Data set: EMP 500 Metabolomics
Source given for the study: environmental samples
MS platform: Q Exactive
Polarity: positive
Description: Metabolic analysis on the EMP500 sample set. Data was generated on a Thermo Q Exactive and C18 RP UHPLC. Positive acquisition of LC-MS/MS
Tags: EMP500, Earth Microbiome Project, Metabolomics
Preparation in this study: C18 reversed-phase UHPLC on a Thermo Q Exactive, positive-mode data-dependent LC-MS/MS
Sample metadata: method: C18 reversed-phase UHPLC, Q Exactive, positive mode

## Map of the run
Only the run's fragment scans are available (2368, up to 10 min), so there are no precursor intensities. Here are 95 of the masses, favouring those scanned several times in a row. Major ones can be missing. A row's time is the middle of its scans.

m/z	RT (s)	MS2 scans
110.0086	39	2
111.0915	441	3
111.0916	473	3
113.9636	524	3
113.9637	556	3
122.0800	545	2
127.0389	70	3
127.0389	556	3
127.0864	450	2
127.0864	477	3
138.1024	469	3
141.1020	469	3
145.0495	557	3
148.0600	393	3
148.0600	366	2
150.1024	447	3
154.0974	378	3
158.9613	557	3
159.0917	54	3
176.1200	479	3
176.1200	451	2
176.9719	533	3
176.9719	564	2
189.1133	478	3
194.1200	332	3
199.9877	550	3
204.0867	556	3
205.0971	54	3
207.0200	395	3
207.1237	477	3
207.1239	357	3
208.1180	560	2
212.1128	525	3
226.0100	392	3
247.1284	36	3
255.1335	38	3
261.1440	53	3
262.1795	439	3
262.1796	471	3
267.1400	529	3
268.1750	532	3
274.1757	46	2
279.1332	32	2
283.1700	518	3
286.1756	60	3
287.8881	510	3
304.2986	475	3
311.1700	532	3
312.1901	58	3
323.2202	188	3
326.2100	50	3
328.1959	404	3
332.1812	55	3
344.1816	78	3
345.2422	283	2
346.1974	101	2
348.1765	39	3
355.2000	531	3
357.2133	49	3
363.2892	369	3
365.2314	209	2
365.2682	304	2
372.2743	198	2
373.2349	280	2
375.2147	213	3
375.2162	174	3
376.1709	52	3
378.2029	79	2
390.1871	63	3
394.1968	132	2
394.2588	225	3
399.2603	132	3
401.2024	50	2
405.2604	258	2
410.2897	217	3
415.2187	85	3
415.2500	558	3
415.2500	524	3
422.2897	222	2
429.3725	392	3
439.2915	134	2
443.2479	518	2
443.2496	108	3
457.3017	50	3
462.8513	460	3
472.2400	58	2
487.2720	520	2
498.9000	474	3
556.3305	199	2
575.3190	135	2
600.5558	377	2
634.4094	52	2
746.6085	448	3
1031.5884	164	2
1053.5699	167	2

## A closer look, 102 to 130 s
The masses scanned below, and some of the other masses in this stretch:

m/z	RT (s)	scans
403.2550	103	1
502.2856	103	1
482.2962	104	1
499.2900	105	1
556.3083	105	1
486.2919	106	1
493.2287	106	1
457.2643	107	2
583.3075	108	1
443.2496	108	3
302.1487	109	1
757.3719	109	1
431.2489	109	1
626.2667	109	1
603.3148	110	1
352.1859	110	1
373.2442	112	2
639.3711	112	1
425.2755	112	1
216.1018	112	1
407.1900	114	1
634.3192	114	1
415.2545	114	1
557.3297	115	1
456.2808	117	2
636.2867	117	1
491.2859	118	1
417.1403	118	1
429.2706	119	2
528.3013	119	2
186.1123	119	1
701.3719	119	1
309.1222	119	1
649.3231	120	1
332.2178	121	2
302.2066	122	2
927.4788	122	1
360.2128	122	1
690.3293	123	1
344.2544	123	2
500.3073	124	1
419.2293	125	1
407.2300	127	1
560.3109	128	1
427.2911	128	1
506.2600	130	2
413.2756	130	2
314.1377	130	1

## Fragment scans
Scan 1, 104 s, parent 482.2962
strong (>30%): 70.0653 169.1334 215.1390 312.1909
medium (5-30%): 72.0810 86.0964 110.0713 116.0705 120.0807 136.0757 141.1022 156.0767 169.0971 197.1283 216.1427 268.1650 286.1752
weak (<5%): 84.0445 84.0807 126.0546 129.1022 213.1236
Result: Ion C23H40N5O6+, likely [M+H]+ of C23H39N5O6; structure open.
Fragment ions:
70.0653: C4H8N+
72.0810: C4H10N+
84.0445: C4H6NO+
84.0807: C5H10N+
86.0964: C5H12N+
110.0713: C5H8N3+
116.0705: C5H10NO2+
120.0807: C8H10N+
126.0546: C6H8NO2+
129.1022: C6H13N2O+
136.0757: C8H10NO+
141.1022: C7H13N2O+
156.0767: C6H10N3O2+
169.0971: C8H13N2O2+
169.1334: C9H17N2O+
197.1283: C10H17N2O2+
213.1236: C10H17N2O3+
215.1390: C10H19N2O3+
268.1650: C13H22N3O3+
286.1752: C13H24N3O4+
312.1909: C15H26N3O4+
Candidates for C23H39N5O6 [M+H]+, with the chance of each:
CC(NC(=O)C(NC(=O)C1CCCN1C(=O)C1CCCN1C(=O)C(N)C(C)C)C(C)C)C(=O)O (in silico) (0.17)
other (0.83)

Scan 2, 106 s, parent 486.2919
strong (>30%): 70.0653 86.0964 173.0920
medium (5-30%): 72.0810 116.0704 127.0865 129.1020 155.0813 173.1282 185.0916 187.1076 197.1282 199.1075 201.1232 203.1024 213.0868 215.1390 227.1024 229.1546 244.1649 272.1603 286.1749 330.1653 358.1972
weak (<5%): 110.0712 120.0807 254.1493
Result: Ion C22H40N5O7+, likely [M+H]+ of C22H39N5O7; structure open.
Fragment ions:
70.0653: C4H8N+
72.0810: C4H10N+
86.0964: C5H12N+
110.0712: C5H8N3+
116.0704: C5H10NO2+
120.0807: C8H10N+
127.0865: C6H11N2O+
129.1020: C6H13N2O+
155.0813: C7H11N2O2+
173.0920: C7H13N2O3+
173.1282: C8H17N2O2+
185.0916: C8H13N2O3+
187.1076: C8H15N2O3+
197.1282: C10H17N2O2+
199.1075: C9H15N2O3+
201.1232: C9H17N2O3+
203.1024: C8H15N2O4+
213.0868: C9H13N2O4+
215.1390: C10H19N2O3+
227.1024: C10H15N2O4+
229.1546: C11H21N2O3+
244.1649: C11H22N3O3+
254.1493: C12H20N3O3+
272.1603: C12H22N3O4+
286.1749: C13H24N3O4+
330.1653: C14H24N3O6+
358.1972: C16H28N3O6+

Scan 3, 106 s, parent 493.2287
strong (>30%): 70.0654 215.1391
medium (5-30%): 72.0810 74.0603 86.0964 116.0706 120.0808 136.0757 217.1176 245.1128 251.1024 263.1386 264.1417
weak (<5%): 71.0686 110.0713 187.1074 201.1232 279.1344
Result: Ion C23H33N4O8+, likely [M+H]+ of C23H32N4O8; structure open.
Fragment ions:
70.0654: C4H8N+
72.0810: C4H10N+
74.0603: C3H8NO+
86.0964: C5H12N+
110.0713: C5H8N3+
116.0706: C5H10NO2+
120.0808: C8H10N+
136.0757: C8H10NO+
187.1074: C8H15N2O3+
201.1232: C9H17N2O3+
215.1391: C10H19N2O3+
217.1176: C9H17N2O4+
245.1128: C10H17N2O5+
251.1024: C12H15N2O4+
263.1386: C14H19N2O3+
279.1344: C14H19N2O4+

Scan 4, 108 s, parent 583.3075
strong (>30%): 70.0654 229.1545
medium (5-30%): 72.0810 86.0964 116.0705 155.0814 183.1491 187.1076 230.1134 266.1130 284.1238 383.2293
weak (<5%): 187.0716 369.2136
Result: Tentative composition C26H43N6O9+.
Fragment ions:
70.0654: C4H8N+
72.0810: C4H10N+
86.0964: C5H12N+
116.0705: C5H10NO2+
155.0814: C7H11N2O2+
183.1491: C10H19N2O+
187.1076: C8H15N2O3+
229.1545: C11H21N2O3+
230.1134: C9H16N3O4+
266.1130: C12H16N3O4+
284.1238: C12H18N3O5+

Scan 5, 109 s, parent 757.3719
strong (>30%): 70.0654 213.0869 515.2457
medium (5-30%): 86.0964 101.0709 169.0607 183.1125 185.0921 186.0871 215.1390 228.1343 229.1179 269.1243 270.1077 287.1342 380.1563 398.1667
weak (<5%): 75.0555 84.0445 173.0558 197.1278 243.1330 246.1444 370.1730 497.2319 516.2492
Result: Tentative composition C32H53N8O13+. Class: Polypeptides.
Fragment ions:
70.0654: C4H8N+
75.0555: C2H7N2O+
84.0445: C4H6NO+
86.0964: C5H12N+
101.0709: C4H9N2O+
169.0607: C7H9N2O3+
173.0558: C6H9N2O4+
183.1125: C9H15N2O2+
185.0921: C8H13N2O3+
186.0871: C7H12N3O3+
197.1278: C10H17N2O2+
213.0869: C9H13N2O4+
215.1390: C10H19N2O3+
228.1343: C10H18N3O3+
229.1179: C10H17N2O4+
243.1330: C11H19N2O4+
246.1444: C10H20N3O4+
270.1077: C11H16N3O5+
370.1730: C15H24N5O6+

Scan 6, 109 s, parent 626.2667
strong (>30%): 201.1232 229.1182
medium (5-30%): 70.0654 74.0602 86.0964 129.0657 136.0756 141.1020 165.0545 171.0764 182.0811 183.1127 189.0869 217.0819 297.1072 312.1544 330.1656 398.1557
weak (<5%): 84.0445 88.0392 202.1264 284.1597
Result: [M+H]+ of C27H39N5O12; a weak lead is CC(C)CC(NC(=O)C(N)CC(=O)O)C(=O)NC(C(=O)NC(CC(=O)O)C(=O)NC(Cc1ccc(O)cc1)C(=O)O)C(C)O or something close to it. Class: Polypeptides.
Fragment ions:
70.0654: C4H8N+
74.0602: C3H8NO+
84.0445: C4H6NO+
86.0964: C5H12N+
88.0392: C3H6NO2+
129.0657: C5H9N2O2+
136.0756: C8H10NO+
141.1020: C7H13N2O+
165.0545: C9H9O3+
171.0764: C7H11N2O3+
182.0811: C9H12NO3+
183.1127: C9H15N2O2+
189.0869: C7H13N2O4+
201.1232: C9H17N2O3+
217.0819: C8H13N2O5+
229.1182: C10H17N2O4+
284.1597: C13H22N3O4+
297.1072: C13H17N2O6+
312.1544: C14H22N3O5+
330.1656: C14H24N3O6+
398.1557: C17H24N3O8+

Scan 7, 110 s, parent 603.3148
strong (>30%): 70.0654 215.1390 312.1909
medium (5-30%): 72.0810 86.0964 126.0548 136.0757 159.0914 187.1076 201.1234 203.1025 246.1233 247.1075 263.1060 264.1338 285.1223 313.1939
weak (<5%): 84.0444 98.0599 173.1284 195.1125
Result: Fragments with one fitting formula: 159.0914 C10H11N2+, 136.0757 C8H10NO+, 126.0548 C6H8NO2+, 86.0964 C5H12N+, 72.0810 C4H10N+, 70.0654 C4H8N+.

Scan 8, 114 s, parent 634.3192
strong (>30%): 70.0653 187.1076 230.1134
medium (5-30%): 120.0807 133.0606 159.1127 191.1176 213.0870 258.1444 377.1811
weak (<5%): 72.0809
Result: Fragments with one fitting formula: 159.1127 C7H15N2O2+, 120.0807 C8H10N+, 70.0653 C4H8N+.

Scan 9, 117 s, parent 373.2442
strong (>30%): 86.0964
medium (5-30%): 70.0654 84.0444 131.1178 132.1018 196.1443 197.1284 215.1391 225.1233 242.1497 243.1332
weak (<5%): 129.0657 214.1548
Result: [M+H]+ of C17H32N4O5; a weak lead is Gln-Leu-Ile, CCC(C)C(NC(=O)C(CC(C)C)NC(=O)C(N)CCC(N)=O)C(=O)O or something close to it.
Fragment ions:
70.0654: C4H8N+
84.0444: C4H6NO+
86.0964: C5H12N+
129.0657: C5H9N2O2+
131.1178: C6H15N2O+
132.1018: C6H14NO2+
196.1443: C10H18N3O+
197.1284: C10H17N2O2+
214.1548: C10H20N3O2+
215.1391: C10H19N2O3+
225.1233: C11H17N2O3+
242.1497: C11H20N3O3+
243.1332: C11H19N2O4+

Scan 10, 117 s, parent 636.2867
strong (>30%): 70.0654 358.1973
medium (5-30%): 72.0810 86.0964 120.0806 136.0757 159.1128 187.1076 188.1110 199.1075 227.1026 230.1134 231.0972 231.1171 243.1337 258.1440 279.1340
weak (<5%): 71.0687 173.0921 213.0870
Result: Fragments with one fitting formula: 159.1128 C7H15N2O2+, 136.0757 C8H10NO+, 120.0806 C8H10N+, 86.0964 C5H12N+, 72.0810 C4H10N+, 70.0654 C4H8N+.

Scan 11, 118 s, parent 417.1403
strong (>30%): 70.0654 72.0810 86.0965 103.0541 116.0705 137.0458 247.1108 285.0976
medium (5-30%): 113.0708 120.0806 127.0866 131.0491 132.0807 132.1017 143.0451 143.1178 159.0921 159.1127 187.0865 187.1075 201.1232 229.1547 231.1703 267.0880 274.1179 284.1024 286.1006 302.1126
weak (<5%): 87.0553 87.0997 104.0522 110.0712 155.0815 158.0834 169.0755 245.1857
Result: Precursor loses C5H8O4 to 285.0976. Fragments with one fitting formula: 159.1127 C7H15N2O2+, 159.0921 C10H11N2+, 143.1178 C7H15N2O+, 143.0451 C5H7N2O3+, 137.0458 C5H5N4O+, 132.0807 C9H10N+, 127.0866 C6H11N2O+, 120.0806 C8H10N+, 116.0705 C5H10NO2+, 113.0708 C5H9N2O+, 103.0541 C8H7+, 86.0965 C5H12N+, 72.0810 C4H10N+, 70.0654 C4H8N+. Ranked ion formulas (unconfirmed): C19H21N4O7+ 0.39.

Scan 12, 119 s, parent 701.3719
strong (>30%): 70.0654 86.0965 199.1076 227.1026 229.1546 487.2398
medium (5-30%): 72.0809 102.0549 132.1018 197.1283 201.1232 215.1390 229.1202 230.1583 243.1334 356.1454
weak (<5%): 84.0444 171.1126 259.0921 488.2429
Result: Fragments with one fitting formula: 132.1018 C6H14NO2+, 102.0549 C4H8NO2+, 86.0965 C5H12N+, 72.0809 C4H10N+, 70.0654 C4H8N+.

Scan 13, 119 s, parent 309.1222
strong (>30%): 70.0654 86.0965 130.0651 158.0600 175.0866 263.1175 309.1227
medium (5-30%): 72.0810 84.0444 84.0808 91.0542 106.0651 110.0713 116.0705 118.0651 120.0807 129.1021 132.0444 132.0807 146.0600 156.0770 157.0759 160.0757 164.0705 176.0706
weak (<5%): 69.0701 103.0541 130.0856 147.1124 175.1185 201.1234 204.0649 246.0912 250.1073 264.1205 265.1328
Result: Ion C18H17N2O3+, likely [M+H]+ of C18H16N2O3; structure open.
Fragment ions:
69.0701: C5H9+
70.0654: C4H8N+
72.0810: C4H10N+
84.0444: C4H6NO+
84.0808: C5H10N+
91.0542: C7H7+
103.0541: C8H7+
106.0651: C7H8N+
116.0705: C5H10NO2+
118.0651: C8H8N+
120.0807: C8H10N+
130.0651: C9H8N+
132.0444: C8H6NO+
132.0807: C9H10N+
146.0600: C9H8NO+
157.0759: C10H9N2+
158.0600: C10H8NO+
160.0757: C10H10NO+
164.0705: C9H10NO2+
175.0866: C10H11N2O+
176.0706: C10H10NO2+
204.0649: C11H10NO3+
246.0912: C17H12NO+ loss of CH5NO2
263.1175: C17H15N2O+ loss of CH2O2
265.1328: C17H17N2O+ loss of CO2
309.1227: C18H17N2O3+ precursor

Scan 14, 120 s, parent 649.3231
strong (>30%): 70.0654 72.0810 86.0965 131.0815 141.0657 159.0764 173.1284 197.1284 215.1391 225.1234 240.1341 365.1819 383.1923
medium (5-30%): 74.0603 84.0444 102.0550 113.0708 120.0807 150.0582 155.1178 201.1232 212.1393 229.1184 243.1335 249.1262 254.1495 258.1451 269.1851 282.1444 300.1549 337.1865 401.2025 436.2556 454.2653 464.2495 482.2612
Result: Fragments with one fitting formula: 173.1284 C8H17N2O2+, 159.0764 C6H11N2O3+, 155.1178 C8H15N2O+, 141.0657 C6H9N2O2+, 131.0815 C5H11N2O2+, 120.0807 C8H10N+, 113.0708 C5H9N2O+, 102.0550 C4H8NO2+, 86.0965 C5H12N+, 84.0444 C4H6NO+, 74.0603 C3H8NO+, 72.0810 C4H10N+, 70.0654 C4H8N+.

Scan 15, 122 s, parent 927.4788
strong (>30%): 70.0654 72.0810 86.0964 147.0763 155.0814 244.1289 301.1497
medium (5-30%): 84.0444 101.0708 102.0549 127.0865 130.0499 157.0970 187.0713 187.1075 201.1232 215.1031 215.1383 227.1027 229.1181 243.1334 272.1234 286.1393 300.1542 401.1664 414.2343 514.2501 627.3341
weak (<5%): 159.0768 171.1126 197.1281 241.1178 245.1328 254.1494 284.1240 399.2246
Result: Fragments with one fitting formula: 155.0814 C7H11N2O2+, 147.0763 C5H11N2O3+, 130.0499 C5H8NO3+, 127.0865 C6H11N2O+, 102.0549 C4H8NO2+, 101.0708 C4H9N2O+, 86.0964 C5H12N+, 84.0444 C4H6NO+, 72.0810 C4H10N+, 70.0654 C4H8N+.

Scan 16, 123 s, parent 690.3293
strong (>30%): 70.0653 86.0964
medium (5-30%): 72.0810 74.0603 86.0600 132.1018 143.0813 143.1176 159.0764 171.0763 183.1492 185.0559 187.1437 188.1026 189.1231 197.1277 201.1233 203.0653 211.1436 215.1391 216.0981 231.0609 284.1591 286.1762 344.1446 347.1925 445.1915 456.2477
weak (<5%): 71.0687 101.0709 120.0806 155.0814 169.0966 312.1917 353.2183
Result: Fragments with one fitting formula: 171.0763 C7H11N2O3+, 159.0764 C6H11N2O3+, 143.0813 C6H11N2O2+, 132.1018 C6H14NO2+, 86.0964 C5H12N+, 86.0600 C4H8NO+, 74.0603 C3H8NO+, 72.0810 C4H10N+, 70.0653 C4H8N+.

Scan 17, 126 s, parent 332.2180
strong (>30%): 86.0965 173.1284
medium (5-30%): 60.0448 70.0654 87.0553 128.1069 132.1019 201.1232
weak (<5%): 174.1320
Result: Ion C15H30N3O5+, likely [M+H]+ of C15H29N3O5; structure open. Class: Carboxylic acids and derivatives.
Fragment ions:
60.0448: C2H6NO+
70.0654: C4H8N+
86.0965: C5H12N+
87.0553: C3H7N2O+
128.1069: C7H14NO+
132.1019: C6H14NO2+
173.1284: C8H17N2O2+
201.1232: C9H17N2O3+
Candidates for C15H29N3O5 [M+H]+, with the chance of each:
Ser-Ile-Ile, CCC(C)C(NC(=O)C(NC(=O)C(N)CO)C(C)CC)C(=O)O (0.16)
Ser-Ile-Leu, CCC(C)C(NC(=O)C(N)CO)C(=O)NC(CC(C)C)C(=O)O (0.10)
Ser-Leu-Leu, CC(C)CC(NC(=O)C(CC(C)C)NC(=O)C(N)CO)C(=O)O (0.04)
Ser-Leu-Ile, CCC(C)C(NC(=O)C(CC(C)C)NC(=O)C(N)CO)C(=O)O (0.04)
other (0.66)

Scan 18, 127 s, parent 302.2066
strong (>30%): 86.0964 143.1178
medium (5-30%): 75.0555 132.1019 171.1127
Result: Ion C14H28N3O4+, likely [M+H]+ of C14H27N3O4; structure open.
Fragment ions:
75.0555: C2H7N2O+
86.0964: C5H12N+
132.1019: C6H14NO2+
143.1178: C7H15N2O+
171.1127: C8H15N2O2+
Candidates for C14H27N3O4 [M+H]+, with the chance of each:
Gly-Ile-Ile, CCC(C)C(NC(=O)C(NC(=O)CN)C(C)CC)C(=O)O (0.17)
Gly-Leu-Ile, CCC(C)C(NC(=O)C(CC(C)C)NC(=O)CN)C(=O)O (0.05)
Gly-Ile-Leu, CCC(C)C(NC(=O)CN)C(=O)NC(CC(C)C)C(=O)O (0.04)
other (0.74)

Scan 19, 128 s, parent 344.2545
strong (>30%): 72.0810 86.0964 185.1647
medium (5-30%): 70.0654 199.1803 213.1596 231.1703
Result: Ion C17H34N3O4+, likely [M+H]+ of C17H33N3O4; structure open. Class: Polypeptides.
Fragment ions:
70.0654: C4H8N+
72.0810: C4H10N+
86.0964: C5H12N+
185.1647: C10H21N2O+
199.1803: C11H23N2O+
213.1596: C11H21N2O2+
231.1703: C11H23N2O3+
Candidates for C17H33N3O4 [M+H]+, with the chance of each:
Val-Ile-Ile, CCC(C)C(NC(=O)C(NC(=O)C(N)C(C)C)C(C)CC)C(=O)O (0.06)
Val-Ile-Leu, CCC(C)C(NC(=O)C(N)C(C)C)C(=O)NC(CC(C)C)C(=O)O (0.04)
Val-Leu-Ile, CCC(C)C(NC(=O)C(CC(C)C)NC(=O)C(N)C(C)C)C(=O)O (0.03)
other (0.87)

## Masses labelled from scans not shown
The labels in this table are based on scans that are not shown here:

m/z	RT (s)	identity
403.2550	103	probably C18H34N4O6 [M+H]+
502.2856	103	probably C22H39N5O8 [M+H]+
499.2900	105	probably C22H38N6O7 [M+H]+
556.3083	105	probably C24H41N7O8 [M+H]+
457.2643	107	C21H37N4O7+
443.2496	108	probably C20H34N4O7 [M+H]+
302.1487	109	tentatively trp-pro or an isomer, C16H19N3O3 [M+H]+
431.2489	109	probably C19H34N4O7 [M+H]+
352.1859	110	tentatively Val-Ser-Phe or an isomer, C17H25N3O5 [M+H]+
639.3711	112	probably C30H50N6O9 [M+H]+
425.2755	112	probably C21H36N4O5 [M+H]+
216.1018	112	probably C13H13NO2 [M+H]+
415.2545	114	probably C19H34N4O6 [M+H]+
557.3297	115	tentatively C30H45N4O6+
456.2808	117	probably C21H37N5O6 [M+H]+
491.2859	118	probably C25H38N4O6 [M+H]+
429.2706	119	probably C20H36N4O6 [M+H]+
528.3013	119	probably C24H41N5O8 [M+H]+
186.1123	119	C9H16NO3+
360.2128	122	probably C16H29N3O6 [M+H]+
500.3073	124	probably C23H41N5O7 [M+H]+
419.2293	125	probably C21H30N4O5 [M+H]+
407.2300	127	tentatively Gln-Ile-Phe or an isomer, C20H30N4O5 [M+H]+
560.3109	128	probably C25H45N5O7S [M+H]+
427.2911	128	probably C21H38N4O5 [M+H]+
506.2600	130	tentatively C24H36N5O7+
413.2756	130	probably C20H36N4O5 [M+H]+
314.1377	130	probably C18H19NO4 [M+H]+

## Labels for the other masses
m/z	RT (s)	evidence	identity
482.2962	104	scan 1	probably C23H39N5O6 [M+H]+
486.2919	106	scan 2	probably C22H39N5O7 [M+H]+
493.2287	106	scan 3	probably C23H32N4O8 [M+H]+
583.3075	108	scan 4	tentatively C26H43N6O9+
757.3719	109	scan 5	tentatively C32H53N8O13+
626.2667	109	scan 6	tentatively CC(C)CC(NC(=O)C(N)CC(=O)O)C(=O)NC(C(=O)NC(CC(=O)O)C(=O)NC(Cc1ccc(O)cc1)C(=O)O)C(C)O or an isomer, C27H39N5O12 [M+H]+
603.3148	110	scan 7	not assigned
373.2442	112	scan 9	tentatively Gln-Leu-Ile or an isomer, C17H32N4O5 [M+H]+
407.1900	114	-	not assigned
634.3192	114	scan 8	not assigned
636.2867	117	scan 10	not assigned
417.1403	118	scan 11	not assigned
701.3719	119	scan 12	not assigned
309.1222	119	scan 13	probably C18H16N2O3 [M+H]+
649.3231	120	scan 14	not assigned
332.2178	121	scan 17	probably C15H29N3O5 [M+H]+
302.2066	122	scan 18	probably C14H27N3O4 [M+H]+
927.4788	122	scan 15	not assigned
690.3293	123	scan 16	not assigned
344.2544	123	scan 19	probably C17H33N3O4 [M+H]+